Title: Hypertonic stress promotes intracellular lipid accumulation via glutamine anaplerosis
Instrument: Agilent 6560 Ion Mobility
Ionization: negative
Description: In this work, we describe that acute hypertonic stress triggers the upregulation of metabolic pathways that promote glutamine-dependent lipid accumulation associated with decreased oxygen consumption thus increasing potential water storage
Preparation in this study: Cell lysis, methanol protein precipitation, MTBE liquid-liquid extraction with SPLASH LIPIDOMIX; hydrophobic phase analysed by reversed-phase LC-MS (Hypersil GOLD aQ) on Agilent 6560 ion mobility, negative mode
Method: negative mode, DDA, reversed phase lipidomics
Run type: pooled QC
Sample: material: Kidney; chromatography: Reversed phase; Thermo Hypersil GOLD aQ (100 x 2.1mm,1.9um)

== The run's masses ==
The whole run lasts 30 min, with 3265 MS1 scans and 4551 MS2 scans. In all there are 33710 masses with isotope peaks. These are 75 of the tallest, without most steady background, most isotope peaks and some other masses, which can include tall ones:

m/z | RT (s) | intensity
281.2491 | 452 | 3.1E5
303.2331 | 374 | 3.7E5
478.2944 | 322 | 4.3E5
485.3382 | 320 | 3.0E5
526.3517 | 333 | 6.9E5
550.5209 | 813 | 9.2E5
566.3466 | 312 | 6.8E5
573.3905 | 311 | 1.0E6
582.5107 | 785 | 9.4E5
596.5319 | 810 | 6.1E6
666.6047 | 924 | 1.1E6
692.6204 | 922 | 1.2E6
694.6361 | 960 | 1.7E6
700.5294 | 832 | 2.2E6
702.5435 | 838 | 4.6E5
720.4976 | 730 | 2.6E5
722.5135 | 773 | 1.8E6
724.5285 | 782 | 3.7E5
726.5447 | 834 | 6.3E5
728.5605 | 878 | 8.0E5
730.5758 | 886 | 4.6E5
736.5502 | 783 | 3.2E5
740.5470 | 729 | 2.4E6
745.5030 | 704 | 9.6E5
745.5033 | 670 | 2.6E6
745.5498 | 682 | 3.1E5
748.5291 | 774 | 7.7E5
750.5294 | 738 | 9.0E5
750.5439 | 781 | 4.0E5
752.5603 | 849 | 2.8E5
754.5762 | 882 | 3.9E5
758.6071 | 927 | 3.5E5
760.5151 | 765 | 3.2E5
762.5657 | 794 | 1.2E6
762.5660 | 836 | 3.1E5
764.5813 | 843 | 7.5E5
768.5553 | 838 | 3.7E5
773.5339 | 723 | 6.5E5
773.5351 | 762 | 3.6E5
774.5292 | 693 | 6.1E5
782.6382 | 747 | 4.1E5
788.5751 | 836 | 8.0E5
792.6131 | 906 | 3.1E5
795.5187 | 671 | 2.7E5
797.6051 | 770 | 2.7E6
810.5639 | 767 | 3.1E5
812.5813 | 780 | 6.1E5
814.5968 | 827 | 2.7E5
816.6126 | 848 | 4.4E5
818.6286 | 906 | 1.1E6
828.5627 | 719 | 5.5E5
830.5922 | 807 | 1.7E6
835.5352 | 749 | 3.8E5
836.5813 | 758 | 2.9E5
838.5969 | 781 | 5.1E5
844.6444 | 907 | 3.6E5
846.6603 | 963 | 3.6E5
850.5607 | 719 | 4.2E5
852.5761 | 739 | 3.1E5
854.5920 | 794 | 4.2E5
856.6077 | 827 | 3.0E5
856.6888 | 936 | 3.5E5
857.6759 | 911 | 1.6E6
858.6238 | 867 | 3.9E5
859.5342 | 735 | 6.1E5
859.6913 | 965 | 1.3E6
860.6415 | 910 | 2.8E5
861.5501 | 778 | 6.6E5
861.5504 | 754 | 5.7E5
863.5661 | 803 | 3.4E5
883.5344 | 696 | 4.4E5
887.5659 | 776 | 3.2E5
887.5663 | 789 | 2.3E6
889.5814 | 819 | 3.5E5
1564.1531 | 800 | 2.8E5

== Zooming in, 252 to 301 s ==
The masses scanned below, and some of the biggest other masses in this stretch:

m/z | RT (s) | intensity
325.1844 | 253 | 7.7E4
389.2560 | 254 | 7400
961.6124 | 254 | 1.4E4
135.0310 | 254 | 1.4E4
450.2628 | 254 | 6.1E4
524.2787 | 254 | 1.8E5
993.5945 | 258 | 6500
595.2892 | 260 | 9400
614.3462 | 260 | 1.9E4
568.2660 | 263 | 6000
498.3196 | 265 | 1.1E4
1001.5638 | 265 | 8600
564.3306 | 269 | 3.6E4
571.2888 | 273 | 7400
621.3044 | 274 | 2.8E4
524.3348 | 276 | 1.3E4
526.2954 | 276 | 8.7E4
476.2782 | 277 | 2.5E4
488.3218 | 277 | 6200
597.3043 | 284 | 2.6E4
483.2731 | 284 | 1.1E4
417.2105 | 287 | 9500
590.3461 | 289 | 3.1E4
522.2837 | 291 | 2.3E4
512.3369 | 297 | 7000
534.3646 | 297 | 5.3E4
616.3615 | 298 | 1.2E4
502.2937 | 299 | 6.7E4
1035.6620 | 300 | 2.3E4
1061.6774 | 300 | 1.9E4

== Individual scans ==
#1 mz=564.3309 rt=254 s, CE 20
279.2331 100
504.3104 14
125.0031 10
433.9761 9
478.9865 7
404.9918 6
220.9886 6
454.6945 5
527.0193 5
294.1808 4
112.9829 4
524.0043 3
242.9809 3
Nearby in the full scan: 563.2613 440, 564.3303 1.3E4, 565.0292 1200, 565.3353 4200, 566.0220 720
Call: lysophosphatidylcholine; LPC 18:2; C26H50NO7P; [M+HCOO]-.

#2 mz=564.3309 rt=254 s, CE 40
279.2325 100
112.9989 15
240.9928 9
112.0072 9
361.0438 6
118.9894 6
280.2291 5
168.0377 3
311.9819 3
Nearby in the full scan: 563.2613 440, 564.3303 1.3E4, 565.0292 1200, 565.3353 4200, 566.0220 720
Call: A weak lead: LPC 18:2, C26H50NO7P, [M+HCOO]-. Estimated probability 0.52.
Annotated peaks: 118.9894 C3H4O3P- | 279.2325 C18H31O2-

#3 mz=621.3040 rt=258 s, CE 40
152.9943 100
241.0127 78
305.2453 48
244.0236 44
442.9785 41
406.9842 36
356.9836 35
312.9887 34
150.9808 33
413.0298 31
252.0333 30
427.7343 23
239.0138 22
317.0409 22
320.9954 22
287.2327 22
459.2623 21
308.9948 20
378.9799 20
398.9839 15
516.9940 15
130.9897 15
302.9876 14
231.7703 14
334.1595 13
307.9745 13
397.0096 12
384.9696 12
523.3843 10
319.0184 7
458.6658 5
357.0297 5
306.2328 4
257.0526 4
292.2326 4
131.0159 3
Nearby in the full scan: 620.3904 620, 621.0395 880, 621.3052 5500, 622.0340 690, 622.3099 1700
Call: The ion is C29H50O12P-. This scan alone may not settle the call. Much of the strong signal is not assigned to this ion.

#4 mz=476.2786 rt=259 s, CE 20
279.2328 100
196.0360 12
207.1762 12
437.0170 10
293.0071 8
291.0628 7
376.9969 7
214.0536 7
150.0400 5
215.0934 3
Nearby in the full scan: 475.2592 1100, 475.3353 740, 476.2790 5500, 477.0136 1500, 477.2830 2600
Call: Lipid: LPE 18:2 (C23H44NO7P, [M-H]-).
Annotated peaks: 279.2328 C18H31O2- | 291.0628 C11H16O7P-

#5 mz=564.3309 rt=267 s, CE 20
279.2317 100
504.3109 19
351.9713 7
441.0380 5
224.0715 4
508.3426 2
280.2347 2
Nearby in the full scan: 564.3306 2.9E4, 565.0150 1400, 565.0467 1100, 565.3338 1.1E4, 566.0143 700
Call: Level 3: LPC 18:2 | C26H50NO7P | [M+HCOO]-.
Annotated peaks: 224.0715 C14H10NO2- | 279.2317 C18H31O2-

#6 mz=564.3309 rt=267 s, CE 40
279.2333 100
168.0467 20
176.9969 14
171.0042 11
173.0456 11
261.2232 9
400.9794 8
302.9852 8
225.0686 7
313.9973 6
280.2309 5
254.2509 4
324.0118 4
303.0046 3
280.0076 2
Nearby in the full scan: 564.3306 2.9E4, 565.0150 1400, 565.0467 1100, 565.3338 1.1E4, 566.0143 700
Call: Likely the lipid LPC 18:2 (C26H50NO7P, [M+HCOO]-). Estimated probability 0.77.
Annotated peaks: 173.0456 C7H9O5- | 225.0686 C11H14O3P-

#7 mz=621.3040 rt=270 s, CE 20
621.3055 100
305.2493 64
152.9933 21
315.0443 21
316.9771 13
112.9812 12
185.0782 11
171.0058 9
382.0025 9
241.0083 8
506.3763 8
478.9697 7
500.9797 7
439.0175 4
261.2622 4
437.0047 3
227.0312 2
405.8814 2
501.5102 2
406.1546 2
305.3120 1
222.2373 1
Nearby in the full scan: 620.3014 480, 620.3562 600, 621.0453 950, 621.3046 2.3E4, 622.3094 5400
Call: The ion is C29H50O12P-.

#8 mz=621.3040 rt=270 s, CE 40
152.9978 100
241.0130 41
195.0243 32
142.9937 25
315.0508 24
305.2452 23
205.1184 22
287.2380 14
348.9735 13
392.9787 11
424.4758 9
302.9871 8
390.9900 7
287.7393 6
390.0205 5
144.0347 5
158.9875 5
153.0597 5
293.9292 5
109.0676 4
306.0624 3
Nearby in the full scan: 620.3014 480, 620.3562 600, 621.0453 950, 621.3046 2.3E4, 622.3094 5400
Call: The ion is C29H50O12P-. Much of the strong signal is not assigned to this ion.

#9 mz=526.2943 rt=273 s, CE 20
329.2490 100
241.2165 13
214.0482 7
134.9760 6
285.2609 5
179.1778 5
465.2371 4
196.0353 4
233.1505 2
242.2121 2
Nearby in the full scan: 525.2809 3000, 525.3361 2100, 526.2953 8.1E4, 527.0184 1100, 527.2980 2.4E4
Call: lysophosphatidylethanolamine; LPE 22:5; C27H46NO7P; [M-H]-.
Annotated peaks: 214.0482 C5H13NO6P- | 241.2165 C15H29O2-

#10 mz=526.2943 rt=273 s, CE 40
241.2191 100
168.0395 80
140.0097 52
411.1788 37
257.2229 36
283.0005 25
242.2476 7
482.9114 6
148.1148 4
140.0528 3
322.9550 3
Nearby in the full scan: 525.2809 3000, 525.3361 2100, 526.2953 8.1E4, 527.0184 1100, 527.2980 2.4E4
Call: The ion is C27H45NO7P-. This scan alone may not settle the call.

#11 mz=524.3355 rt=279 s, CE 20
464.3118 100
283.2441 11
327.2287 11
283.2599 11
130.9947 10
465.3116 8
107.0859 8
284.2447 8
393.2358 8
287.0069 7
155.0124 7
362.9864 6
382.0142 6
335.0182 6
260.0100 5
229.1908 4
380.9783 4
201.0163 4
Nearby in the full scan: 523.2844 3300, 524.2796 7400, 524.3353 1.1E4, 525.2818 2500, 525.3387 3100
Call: Tentative composition C25H51NO8P-. Estimated probability 0.59.
Annotated peaks: 107.0859 C8H11- | 327.2287 C15H36O5P- | 464.3118 C23H47NO6P-

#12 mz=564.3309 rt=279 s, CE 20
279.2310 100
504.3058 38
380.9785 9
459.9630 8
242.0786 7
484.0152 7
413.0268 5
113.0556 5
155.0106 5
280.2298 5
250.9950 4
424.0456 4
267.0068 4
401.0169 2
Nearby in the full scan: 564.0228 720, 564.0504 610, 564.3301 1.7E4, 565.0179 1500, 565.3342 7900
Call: lysophosphatidylcholine; LPC 18:2; C26H50NO7P; [M+HCOO]-.
Annotated peaks: 155.0106 C3H8O5P- | 242.0786 C7H17NO6P- | 250.9950 C7H8O8P-

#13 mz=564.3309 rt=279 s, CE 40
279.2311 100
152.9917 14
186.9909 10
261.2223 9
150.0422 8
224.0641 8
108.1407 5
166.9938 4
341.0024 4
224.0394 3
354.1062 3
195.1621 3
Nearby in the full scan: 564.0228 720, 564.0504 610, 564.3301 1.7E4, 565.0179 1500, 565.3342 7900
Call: Likely formula C26H50NO7P ([M+HCOO]-, ion C27H51NO9P-). Estimated probability 0.89. Class: Glycerophospholipids.
Annotated peaks: 261.2223 C18H29O- | 279.2311 C18H31O2-

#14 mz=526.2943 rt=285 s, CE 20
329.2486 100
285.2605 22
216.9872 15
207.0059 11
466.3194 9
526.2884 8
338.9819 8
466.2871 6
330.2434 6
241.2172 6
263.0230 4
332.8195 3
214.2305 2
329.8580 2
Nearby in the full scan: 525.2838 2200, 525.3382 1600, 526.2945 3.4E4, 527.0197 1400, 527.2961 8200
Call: Tentative composition C27H45NO7P-. The call may need more than this one scan. Estimated probability 0.53.
Annotated peaks: 207.0059 C6H8O6P- | 241.2172 C15H29O2- | 329.2486 C22H33O2- | 330.2434 C21H32NO2- | 526.2884 precursor

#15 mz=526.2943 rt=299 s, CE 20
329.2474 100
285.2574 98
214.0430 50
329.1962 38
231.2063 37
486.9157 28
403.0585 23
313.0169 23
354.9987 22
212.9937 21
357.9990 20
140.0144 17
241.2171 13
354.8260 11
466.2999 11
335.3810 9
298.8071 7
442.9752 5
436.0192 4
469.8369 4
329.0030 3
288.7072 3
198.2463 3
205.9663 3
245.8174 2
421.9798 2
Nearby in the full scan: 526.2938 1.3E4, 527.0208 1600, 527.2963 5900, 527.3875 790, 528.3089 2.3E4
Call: Likely the lipid LPE 22:5 (C27H46NO7P, [M-H]-). Estimated probability 0.75.
Annotated peaks: 241.2171 C15H29O2- | 285.2574 C21H33- | 329.2474 C22H33O2-

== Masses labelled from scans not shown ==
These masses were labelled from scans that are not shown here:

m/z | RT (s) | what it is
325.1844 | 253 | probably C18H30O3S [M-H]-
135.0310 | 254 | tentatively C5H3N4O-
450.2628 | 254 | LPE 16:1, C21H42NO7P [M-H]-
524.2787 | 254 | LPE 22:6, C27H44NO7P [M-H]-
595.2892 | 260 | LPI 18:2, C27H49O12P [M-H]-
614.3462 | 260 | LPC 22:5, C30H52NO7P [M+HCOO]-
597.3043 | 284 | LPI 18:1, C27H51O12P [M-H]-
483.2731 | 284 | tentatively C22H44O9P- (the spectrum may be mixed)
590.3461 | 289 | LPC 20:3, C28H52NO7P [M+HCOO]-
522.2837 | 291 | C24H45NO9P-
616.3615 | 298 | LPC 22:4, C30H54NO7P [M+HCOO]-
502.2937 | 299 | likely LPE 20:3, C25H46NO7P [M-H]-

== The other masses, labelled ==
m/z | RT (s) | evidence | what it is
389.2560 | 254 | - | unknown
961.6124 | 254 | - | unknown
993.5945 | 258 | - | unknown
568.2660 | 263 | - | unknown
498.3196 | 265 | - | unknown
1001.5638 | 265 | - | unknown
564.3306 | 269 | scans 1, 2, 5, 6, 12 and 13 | LPC 18:2, C26H50NO7P [M+HCOO]-
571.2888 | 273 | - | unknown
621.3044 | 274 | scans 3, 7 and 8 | probably C29H50O12P- (the spectrum may be mixed)
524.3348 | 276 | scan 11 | tentatively C25H51NO8P-
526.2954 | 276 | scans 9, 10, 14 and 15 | LPE 22:5, C27H46NO7P [M-H]-
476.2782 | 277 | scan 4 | LPE 18:2, C23H44NO7P [M-H]-
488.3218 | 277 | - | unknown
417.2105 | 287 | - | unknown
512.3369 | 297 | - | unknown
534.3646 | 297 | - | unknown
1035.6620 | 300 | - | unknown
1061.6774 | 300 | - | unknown